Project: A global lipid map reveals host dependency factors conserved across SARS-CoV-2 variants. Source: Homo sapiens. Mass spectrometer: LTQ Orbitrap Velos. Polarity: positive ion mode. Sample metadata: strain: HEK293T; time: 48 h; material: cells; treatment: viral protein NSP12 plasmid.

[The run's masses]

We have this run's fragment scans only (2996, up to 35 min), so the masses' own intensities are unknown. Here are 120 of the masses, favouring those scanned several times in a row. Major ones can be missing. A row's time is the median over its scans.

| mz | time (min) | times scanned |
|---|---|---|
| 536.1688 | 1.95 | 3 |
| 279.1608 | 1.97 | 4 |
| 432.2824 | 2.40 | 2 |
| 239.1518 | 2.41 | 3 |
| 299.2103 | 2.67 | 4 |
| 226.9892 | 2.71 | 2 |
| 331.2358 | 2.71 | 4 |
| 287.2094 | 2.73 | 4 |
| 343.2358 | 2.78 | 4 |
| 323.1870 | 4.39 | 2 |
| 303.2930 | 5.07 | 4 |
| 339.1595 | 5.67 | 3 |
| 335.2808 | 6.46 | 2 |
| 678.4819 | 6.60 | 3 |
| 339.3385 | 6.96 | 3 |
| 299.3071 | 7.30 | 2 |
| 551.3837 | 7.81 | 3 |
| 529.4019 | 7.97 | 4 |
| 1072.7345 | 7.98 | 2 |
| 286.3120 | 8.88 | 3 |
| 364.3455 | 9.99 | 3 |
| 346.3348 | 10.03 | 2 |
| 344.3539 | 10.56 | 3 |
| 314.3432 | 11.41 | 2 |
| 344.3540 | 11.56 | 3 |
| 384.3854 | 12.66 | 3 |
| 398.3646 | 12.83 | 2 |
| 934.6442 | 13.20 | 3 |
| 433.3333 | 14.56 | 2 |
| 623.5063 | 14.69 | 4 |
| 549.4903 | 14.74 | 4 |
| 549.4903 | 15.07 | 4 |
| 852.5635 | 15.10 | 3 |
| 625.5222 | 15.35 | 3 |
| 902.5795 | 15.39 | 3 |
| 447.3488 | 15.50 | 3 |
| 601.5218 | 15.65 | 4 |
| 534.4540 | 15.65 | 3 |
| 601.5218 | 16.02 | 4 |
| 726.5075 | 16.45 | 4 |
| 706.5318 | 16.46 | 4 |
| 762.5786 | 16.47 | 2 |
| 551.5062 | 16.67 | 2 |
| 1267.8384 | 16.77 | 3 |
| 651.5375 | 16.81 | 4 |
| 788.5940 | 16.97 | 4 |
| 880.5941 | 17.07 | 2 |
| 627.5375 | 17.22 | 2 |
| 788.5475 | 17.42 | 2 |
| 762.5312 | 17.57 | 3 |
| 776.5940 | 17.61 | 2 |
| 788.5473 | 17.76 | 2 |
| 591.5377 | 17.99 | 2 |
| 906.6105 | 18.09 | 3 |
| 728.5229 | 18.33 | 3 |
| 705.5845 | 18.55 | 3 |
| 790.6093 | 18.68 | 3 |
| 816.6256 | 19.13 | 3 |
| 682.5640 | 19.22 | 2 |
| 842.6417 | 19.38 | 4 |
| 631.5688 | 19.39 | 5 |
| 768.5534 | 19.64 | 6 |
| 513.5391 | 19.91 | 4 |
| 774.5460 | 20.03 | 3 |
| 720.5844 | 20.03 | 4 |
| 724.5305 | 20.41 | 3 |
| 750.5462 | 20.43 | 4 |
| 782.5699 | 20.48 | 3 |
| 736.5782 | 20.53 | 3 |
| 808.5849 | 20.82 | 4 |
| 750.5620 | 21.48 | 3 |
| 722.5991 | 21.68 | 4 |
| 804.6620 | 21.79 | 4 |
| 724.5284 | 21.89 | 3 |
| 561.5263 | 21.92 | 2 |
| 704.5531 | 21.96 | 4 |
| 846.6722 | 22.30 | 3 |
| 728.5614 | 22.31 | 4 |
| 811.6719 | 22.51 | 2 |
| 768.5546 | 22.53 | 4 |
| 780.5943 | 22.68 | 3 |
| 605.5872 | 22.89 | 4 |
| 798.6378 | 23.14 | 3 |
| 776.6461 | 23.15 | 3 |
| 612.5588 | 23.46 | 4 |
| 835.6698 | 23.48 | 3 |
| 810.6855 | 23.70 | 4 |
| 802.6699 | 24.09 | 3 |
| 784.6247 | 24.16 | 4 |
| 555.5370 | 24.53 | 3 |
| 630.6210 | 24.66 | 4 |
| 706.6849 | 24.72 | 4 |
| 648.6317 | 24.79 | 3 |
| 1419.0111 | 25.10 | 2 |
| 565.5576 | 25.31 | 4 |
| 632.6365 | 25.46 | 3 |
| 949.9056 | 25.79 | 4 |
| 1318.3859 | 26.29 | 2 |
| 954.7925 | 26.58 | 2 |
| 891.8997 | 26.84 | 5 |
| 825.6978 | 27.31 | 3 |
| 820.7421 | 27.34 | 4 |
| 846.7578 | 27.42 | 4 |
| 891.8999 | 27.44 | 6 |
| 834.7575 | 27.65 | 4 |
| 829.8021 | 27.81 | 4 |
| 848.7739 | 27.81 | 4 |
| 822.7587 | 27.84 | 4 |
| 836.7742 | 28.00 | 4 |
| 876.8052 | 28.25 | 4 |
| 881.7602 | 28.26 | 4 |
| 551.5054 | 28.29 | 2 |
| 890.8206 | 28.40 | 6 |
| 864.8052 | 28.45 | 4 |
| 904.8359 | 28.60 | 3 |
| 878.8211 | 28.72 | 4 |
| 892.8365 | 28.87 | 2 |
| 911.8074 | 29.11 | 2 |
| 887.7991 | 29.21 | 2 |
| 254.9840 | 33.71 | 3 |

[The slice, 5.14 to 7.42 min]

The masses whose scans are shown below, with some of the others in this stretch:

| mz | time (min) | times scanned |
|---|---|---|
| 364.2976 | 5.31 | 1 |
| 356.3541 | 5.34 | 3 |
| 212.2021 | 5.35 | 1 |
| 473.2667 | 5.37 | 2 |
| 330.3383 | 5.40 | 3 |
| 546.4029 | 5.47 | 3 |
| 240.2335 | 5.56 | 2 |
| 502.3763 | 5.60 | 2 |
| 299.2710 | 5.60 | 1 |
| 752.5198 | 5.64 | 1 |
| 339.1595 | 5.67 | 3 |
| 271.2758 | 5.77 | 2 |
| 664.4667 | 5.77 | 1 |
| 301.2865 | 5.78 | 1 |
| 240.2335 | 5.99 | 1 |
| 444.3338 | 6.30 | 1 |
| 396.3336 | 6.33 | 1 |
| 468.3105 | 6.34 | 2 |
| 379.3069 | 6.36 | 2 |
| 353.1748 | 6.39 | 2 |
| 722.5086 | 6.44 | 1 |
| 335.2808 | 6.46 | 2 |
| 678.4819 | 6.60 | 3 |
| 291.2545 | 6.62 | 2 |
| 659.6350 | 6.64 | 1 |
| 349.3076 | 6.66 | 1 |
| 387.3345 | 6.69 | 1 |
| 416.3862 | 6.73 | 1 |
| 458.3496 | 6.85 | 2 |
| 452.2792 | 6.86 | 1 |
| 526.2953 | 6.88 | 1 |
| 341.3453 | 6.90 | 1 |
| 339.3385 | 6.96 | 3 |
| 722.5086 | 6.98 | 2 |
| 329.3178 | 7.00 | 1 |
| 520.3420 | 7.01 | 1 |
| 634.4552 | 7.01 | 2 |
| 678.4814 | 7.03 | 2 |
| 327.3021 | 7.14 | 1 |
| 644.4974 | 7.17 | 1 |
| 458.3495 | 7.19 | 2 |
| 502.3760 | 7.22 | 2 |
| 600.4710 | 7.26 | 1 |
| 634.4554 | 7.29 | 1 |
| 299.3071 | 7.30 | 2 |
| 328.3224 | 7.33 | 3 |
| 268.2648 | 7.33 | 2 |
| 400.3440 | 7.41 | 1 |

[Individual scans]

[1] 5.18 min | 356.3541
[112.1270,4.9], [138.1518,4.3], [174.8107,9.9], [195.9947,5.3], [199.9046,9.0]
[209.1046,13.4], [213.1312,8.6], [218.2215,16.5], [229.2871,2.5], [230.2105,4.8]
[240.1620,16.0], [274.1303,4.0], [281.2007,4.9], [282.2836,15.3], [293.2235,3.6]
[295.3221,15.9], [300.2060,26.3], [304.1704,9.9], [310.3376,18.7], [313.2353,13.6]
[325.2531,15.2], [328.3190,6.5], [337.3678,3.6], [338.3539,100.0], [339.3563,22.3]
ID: Best ion formula, uncertain: C22H46NO2+. Much of the strong signal is not assigned to this ion.

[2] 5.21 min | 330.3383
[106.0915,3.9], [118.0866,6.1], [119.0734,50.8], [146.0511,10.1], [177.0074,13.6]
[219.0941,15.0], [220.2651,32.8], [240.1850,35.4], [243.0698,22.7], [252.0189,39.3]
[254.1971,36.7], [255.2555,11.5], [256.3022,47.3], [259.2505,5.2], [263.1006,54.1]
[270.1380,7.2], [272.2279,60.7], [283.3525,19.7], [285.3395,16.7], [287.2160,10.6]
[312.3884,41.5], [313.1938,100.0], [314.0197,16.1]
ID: Best ion formula, uncertain: C20H44NO2+. Much of the strong signal is not assigned to this ion.

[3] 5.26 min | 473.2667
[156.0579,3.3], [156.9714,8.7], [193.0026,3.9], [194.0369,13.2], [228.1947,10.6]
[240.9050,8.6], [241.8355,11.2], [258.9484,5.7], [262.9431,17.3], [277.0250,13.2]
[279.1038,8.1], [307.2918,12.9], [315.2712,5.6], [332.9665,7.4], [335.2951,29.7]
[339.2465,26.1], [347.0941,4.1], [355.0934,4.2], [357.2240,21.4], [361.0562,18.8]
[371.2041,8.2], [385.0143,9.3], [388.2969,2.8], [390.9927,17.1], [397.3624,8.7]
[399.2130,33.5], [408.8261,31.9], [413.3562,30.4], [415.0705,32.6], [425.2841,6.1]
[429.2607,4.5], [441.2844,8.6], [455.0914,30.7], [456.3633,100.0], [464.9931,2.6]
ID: Best ion formula, uncertain: C26H37N2O6+. This scan alone may not settle the call. Much of the strong signal is not assigned to this ion.

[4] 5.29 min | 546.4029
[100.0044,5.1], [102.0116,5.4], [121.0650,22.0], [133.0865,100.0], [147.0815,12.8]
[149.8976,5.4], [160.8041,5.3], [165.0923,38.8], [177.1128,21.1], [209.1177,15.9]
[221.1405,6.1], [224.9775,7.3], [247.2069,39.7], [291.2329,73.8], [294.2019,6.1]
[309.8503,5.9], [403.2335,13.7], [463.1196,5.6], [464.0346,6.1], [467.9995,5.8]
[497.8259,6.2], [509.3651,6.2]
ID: [M+NH4]+ of C29H52O8; a weak lead is CCCCCCCCCc1ccc(OCCOCCOCCOCCOCCOCCOCCO)cc1 or something close to it.
Annotated peaks: 403.2335 C20H35O8+ | 291.2329 C19H31O2+ | 247.2069 C17H27O+ | 209.1177 C12H17O3+ | 165.0923 C10H13O2+ | 147.0815 C10H11O+ | 121.0650 C8H9O+
Structure candidates for C29H52O8 [M+NH4]+, most likely first: CCCCCCCCCc1ccc(OCCOCCOCCOCCOCCOCCOCCO)cc1, p=0.21 | CCCCCCC(C)(C)c1ccc(OCCOCCOCCOCCOCCOCCOCCO)cc1, p=0.17 | none of these, p=0.62

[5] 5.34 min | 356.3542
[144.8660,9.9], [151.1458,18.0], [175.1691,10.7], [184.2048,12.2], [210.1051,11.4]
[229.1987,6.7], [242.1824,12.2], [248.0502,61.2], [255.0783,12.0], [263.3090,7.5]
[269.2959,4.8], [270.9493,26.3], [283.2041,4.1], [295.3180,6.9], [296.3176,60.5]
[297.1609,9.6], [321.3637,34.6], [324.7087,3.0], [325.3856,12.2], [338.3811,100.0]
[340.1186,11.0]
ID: Best ion formula, uncertain: C22H46NO2+. Much of the strong signal is not assigned to this ion.

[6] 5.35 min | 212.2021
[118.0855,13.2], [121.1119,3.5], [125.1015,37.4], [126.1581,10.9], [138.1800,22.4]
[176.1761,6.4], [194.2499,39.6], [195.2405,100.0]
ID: Best ion formula, uncertain: C13H26NO+. This scan alone may not settle the call. Much of the strong signal is not assigned to this ion.

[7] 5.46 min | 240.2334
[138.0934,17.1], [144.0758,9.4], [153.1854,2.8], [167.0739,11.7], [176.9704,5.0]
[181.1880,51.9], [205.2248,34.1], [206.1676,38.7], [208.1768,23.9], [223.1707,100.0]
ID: Best ion formula, uncertain: C15H30NO+. This scan alone may not settle the call. Much of the strong signal is not assigned to this ion.

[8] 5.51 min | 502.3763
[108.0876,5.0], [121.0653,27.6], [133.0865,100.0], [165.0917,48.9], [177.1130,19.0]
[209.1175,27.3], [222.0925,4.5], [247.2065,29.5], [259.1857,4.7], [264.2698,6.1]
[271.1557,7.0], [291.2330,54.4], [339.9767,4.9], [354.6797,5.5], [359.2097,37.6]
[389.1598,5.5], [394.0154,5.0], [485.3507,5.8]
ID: [M+NH4]+ of C27H48O7; a weak lead is CCCCCCCCCc1ccc(OCCOCCOCCOCCOCCOCCO)cc1 or something close to it.
Annotated peaks: 485.3507 C27H49O7+ (NH3 lost) | 271.1557 C14H23O5+ | 264.2698 C18H34N+ | 247.2065 C17H27O+ | 209.1175 C12H17O3+ | 165.0917 C10H13O2+ | 121.0653 C8H9O+
Structure candidates for C27H48O7 [M+NH4]+, most likely first: CCCCCCCCCc1ccc(OCCOCCOCCOCCOCCOCCO)cc1, p=0.37 | CCCCCCC(C)(C)c1ccc(OCCOCCOCCOCCOCCOCCO)cc1, p=0.29 | CCC(C)CCC(CC)c1ccc(OCCOCCOCCOCCOCCOCCO)cc1, p=0.04 | none of these, p=0.30

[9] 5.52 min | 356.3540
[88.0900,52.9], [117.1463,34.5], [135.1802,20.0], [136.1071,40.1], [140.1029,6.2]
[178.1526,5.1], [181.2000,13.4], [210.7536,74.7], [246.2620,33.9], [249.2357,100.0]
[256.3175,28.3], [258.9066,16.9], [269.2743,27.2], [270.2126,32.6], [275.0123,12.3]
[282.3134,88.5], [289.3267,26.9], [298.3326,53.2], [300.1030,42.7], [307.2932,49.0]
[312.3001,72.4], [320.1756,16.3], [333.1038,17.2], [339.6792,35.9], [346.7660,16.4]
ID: Best ion formula, uncertain: C22H46NO2+. Much of the strong signal is not assigned to this ion.

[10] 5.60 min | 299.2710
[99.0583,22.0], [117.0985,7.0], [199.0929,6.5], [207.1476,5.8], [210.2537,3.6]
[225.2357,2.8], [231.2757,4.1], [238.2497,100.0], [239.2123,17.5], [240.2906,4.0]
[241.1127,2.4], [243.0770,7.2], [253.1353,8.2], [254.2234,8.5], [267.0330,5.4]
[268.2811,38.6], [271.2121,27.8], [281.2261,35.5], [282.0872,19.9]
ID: Best ion formula, uncertain: C17H35N2O2+. This scan alone may not settle the call. Much of the strong signal is not assigned to this ion.

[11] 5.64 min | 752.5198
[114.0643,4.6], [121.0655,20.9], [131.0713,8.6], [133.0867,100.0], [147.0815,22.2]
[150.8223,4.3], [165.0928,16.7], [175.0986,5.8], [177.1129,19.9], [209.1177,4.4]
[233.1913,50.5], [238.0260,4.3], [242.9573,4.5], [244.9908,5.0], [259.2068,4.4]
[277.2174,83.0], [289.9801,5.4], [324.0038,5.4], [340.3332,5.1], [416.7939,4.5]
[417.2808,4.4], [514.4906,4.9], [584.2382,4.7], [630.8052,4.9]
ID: [M+NH4]+ of C38H70O13; a weak lead is CC(C)(C)CC(C)(C)c1ccc(OCCOCCOCCOCCOCCOCCOCCOCCOCCOCCOCCOCCO)cc1 or something close to it.
Annotated peaks: 277.2174 C18H29O2+ | 259.2068 C18H27O+ | 233.1913 C16H25O+ | 209.1177 C12H17O3+ | 177.1129 C8H17O4+ | 147.0815 C10H11O+ | 133.0867 C6H13O3+ | 131.0713 C6H11O3+ | 121.0655 C8H9O+
Structure candidates for C38H70O13 [M+NH4]+, most likely first: CC(C)(C)CC(C)(C)c1ccc(OCCOCCOCCOCCOCCOCCOCCOCCOCCOCCOCCOCCO)cc1, p=0.42 | CCCCCCCCc1ccc(OCCOCCOCCOCCOCCOCCOCCOCCOCCOCCOCCOCCO)cc1, p=0.17 | none of these, p=0.41

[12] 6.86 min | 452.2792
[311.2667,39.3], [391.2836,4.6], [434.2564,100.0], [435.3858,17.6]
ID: The ion is C21H43NO7P+. This scan alone may not settle the call. Much of the strong signal is not assigned to this ion.

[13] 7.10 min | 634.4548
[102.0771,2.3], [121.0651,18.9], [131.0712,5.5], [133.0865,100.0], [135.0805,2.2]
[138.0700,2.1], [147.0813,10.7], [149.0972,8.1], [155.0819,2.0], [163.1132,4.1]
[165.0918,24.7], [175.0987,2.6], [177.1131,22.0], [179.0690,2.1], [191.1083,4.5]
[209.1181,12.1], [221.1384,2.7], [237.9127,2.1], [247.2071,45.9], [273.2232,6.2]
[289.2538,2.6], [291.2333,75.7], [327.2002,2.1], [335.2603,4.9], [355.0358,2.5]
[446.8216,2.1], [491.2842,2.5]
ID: Nonoxynol-9, CCCCCCCCCc1ccc(OCCOCCOCCOCCOCCOCCOCCOCCOCCO)cc1 or a close isomer (C33H60O10, [M+NH4]+).
Annotated peaks: 335.2603 C21H35O3+ | 291.2333 C19H31O2+ | 273.2232 C19H29O+ | 247.2071 C17H27O+ | 209.1181 C12H17O3+ | 191.1083 C12H15O2+ | 177.1131 C8H17O4+ | 165.0918 C10H13O2+ | 163.1132 C11H15O+ | 149.0972 C10H13O+ | 147.0813 C10H11O+ | 133.0865 C6H13O3+ | 131.0712 C6H11O3+ | 121.0651 C8H9O+
Structure candidates for C33H60O10 [M+NH4]+, most likely first: Nonoxynol-9, CCCCCCCCCc1ccc(OCCOCCOCCOCCOCCOCCOCCOCCOCCO)cc1, p=0.38 | CCC(C)CC(C)(CC)c1ccc(OCCOCCOCCOCCOCCOCCOCCOCCOCCO)cc1, p=0.06 | CCC(C)CCC(CC)c1ccc(OCCOCCOCCOCCOCCOCCOCCOCCOCCO)cc1, p=0.05 | CCCCCCC(C)(C)c1ccc(OCCOCCOCCOCCOCCOCCOCCOCCOCCO)cc1, p=0.04 | none of these, p=0.47

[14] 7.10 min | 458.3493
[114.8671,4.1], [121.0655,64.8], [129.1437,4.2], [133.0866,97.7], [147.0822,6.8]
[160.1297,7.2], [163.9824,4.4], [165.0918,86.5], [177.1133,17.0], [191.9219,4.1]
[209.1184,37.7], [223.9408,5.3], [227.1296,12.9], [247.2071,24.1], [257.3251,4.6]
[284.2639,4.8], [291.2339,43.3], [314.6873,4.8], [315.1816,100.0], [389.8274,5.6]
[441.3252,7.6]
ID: Likely formula C25H44O6 ([M+NH4]+, ion C25H48NO6+). Likely class: Benzene and substituted derivatives.
Annotated peaks: 315.1816 C16H27O6+ | 247.2071 C17H27O+ | 227.1296 C12H19O4+ | 209.1184 C12H17O3+ | 165.0918 C10H13O2+ | 121.0655 C8H9O+
Structure candidates for C25H44O6 [M+NH4]+, most likely first: CCCCCCC(C)(C)c1ccc(OCCOCCOCCOCCOCCO)cc1, p=0.43 | CCCCCCCCCc1ccc(OCCOCCOCCOCCOCCO)cc1, p=0.11 | CCCCCC(C)(CC)c1ccc(OCCOCCOCCOCCOCCO)cc1, p=0.04 | CCC(C)CCC(CC)c1ccc(OCCOCCOCCOCCOCCO)cc1, p=0.04 | none of these, p=0.38

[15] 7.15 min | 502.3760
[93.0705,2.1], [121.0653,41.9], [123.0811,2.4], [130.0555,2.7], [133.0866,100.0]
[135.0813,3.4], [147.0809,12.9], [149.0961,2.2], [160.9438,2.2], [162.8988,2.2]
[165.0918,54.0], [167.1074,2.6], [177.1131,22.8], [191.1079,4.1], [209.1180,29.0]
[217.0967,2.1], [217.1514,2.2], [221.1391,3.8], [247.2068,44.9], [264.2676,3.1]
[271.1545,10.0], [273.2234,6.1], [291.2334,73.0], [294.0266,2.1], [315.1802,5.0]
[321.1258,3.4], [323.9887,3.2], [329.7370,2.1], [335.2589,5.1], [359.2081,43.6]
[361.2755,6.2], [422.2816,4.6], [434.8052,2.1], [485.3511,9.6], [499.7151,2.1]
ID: The ion is C27H52NO7+.
Annotated peaks: 485.3511 C27H49O7+ (NH3 lost) | 359.2081 C18H31O7+ | 273.2234 C19H29O+ | 271.1545 C14H23O5+ | 247.2068 C17H27O+ | 209.1180 C12H17O3+ | 191.1079 C12H15O2+ | 165.0918 C10H13O2+ | 147.0809 C10H11O+ | 121.0653 C8H9O+

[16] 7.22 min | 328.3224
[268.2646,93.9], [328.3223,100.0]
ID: The ion is C20H42NO2+.
Annotated peaks: 328.3223 C20H42NO2+ precursor | 268.2646 C17H34NO+ (C3H8O lost)

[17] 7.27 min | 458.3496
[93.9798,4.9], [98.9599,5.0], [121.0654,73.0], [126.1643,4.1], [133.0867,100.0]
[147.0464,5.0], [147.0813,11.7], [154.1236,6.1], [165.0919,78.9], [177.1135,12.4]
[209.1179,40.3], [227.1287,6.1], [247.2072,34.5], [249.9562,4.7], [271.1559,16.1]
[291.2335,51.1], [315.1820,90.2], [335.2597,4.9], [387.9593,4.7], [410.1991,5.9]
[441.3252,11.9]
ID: The ion is C25H48NO6+.
Annotated peaks: 315.1820 C16H27O6+ | 271.1559 C14H23O5+ | 247.2072 C17H27O+ | 227.1287 C12H19O4+ | 209.1179 C12H17O3+ | 165.0919 C10H13O2+ | 154.1236 C9H16NO+ | 147.0813 C10H11O+ | 121.0654 C8H9O+

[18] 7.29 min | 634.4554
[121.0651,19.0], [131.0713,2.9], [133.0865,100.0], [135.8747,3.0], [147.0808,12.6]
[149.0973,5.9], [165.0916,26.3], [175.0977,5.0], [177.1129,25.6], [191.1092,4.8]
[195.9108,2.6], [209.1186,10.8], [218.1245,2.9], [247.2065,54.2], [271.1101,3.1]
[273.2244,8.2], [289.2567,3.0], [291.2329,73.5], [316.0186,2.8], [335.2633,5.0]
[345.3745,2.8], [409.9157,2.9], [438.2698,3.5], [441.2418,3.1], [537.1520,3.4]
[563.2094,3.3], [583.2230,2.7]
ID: Nonoxynol-9, CCCCCCCCCc1ccc(OCCOCCOCCOCCOCCOCCOCCOCCOCCO)cc1 or a close isomer (C33H60O10, [M+NH4]+).
Annotated peaks: 291.2329 C19H31O2+ | 247.2065 C17H27O+ | 209.1186 C12H17O3+ | 177.1129 C8H17O4+ | 175.0977 C8H15O4+ | 165.0916 C10H13O2+ | 149.0973 C10H13O+ | 147.0808 C10H11O+ | 133.0865 C6H13O3+ | 121.0651 C8H9O+
Structure candidates for C33H60O10 [M+NH4]+, most likely first: Nonoxynol-9, CCCCCCCCCc1ccc(OCCOCCOCCOCCOCCOCCOCCOCCOCCO)cc1, p=0.38 | CCC(C)CC(C)(CC)c1ccc(OCCOCCOCCOCCOCCOCCOCCOCCOCCO)cc1, p=0.06 | CCC(C)CCC(CC)c1ccc(OCCOCCOCCOCCOCCOCCOCCOCCOCCO)cc1, p=0.05 | CCCCCCC(C)(C)c1ccc(OCCOCCOCCOCCOCCOCCOCCOCCOCCO)cc1, p=0.04 | none of these, p=0.47

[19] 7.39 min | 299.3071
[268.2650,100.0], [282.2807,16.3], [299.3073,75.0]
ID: Likely formula C18H38N2O ([M+H]+, ion C18H39N2O+).
Annotated peaks: 299.3073 C18H39N2O+ precursor | 282.2807 C18H36NO+ (NH3 lost) | 268.2650 C17H34NO+ (CH5N lost)
Structure candidates for C18H38N2O [M+H]+, most likely first: N-[3-(methylamino)propyl]tetradecanamide, CCCCCCCCCCCCCC(=O)NCCCNC, p=0.42 | none of these, p=0.58

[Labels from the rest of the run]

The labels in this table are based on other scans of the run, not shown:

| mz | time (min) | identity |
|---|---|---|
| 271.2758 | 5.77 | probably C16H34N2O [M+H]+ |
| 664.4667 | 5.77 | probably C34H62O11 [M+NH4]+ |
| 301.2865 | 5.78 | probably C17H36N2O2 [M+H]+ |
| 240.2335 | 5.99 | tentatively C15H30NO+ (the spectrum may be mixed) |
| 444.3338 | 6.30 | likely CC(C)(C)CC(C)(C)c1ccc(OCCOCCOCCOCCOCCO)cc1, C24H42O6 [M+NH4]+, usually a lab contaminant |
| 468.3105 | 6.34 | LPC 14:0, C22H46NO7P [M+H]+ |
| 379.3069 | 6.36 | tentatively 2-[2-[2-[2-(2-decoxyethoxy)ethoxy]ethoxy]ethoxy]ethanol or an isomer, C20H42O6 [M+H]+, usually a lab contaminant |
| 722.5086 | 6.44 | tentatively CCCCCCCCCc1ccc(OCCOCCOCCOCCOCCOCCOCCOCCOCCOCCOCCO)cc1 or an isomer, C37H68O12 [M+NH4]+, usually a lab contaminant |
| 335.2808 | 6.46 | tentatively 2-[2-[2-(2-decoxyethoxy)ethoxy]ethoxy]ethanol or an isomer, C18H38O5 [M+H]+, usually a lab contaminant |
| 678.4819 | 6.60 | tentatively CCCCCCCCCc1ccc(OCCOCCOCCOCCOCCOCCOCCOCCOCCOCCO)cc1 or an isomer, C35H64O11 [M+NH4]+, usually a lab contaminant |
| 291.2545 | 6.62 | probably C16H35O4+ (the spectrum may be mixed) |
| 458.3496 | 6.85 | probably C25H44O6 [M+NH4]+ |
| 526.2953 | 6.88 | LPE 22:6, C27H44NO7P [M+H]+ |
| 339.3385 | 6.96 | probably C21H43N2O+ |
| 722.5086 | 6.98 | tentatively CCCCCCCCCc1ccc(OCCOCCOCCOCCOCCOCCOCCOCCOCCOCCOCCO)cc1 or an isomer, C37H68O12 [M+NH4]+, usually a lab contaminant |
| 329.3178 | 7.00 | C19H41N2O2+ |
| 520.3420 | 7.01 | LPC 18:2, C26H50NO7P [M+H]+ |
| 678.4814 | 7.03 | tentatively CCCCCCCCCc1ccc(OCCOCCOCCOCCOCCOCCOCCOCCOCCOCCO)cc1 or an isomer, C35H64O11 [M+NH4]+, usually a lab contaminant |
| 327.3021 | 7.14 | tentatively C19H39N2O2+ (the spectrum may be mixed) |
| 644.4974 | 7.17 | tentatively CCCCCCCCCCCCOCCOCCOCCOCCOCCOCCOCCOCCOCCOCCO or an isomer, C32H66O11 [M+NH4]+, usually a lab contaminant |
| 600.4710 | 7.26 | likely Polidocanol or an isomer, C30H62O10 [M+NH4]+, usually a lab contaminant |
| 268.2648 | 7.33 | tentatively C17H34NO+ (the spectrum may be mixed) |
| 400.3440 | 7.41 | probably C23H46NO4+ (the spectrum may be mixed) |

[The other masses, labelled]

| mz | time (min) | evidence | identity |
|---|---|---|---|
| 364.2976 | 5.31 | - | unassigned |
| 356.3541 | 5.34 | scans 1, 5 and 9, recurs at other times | tentatively C22H46NO2+ (the spectrum may be mixed) (perhaps background, or a peak's tail) |
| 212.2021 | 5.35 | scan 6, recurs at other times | tentatively C13H26NO+ (the spectrum may be mixed) (perhaps background, or a peak's tail) |
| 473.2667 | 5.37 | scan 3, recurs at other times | tentatively C26H37N2O6+ (the spectrum may be mixed) (perhaps background, or a peak's tail) |
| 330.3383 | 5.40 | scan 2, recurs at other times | tentatively C20H44NO2+ (the spectrum may be mixed) (perhaps background, or a peak's tail) |
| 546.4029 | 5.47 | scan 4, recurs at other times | tentatively CCCCCCCCCc1ccc(OCCOCCOCCOCCOCCOCCOCCO)cc1 or an isomer, C29H52O8 [M+NH4]+, usually a lab contaminant (perhaps background, or a peak's tail) |
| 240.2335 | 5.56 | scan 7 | tentatively C15H30NO+ (the spectrum may be mixed) |
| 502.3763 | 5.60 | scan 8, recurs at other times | tentatively CCCCCCCCCc1ccc(OCCOCCOCCOCCOCCOCCO)cc1 or an isomer, C27H48O7 [M+NH4]+, usually a lab contaminant (perhaps background, or a peak's tail) |
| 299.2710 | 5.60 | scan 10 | tentatively C17H35N2O2+ (the spectrum may be mixed) |
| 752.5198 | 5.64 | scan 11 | tentatively CC(C)(C)CC(C)(C)c1ccc(OCCOCCOCCOCCOCCOCCOCCOCCOCCOCCOCCOCCO)cc1 or an isomer, C38H70O13 [M+NH4]+, usually a lab contaminant |
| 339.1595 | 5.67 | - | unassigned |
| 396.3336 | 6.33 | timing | probably [M+NH4]+ of the molecule that gives 379.3069 (C20H42O6), usually a lab contaminant |
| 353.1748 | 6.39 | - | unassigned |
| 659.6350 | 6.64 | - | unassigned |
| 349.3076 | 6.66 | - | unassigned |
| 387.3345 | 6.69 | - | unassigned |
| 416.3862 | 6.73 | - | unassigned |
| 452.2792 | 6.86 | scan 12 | probably C21H43NO7P+ (the spectrum may be mixed) |
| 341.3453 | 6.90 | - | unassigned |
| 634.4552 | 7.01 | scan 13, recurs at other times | Nonoxynol-9 or an isomer, C33H60O10 [M+NH4]+, usually a lab contaminant (perhaps background, or a peak's tail) |
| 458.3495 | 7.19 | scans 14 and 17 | probably C25H44O6 [M+NH4]+ |
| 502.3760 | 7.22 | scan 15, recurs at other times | C27H52NO7+ (perhaps background, or a peak's tail) |
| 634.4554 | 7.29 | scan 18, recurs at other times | Nonoxynol-9 or an isomer, C33H60O10 [M+NH4]+, usually a lab contaminant (perhaps background, or a peak's tail) |
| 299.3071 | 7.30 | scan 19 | probably C18H38N2O [M+H]+ |
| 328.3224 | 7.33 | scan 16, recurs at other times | C20H42NO2+ (perhaps background, or a peak's tail) |

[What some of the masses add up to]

- At 6.36 min, 2 masses probably come from one molecule, tentatively 2-[2-[2-[2-(2-decoxyethoxy)ethoxy]ethoxy]ethoxy]ethanol or an isomer (C20H42O6), usually a lab contaminant: 379.3069 [M+H]+ and 396.3336 [M+NH4]+.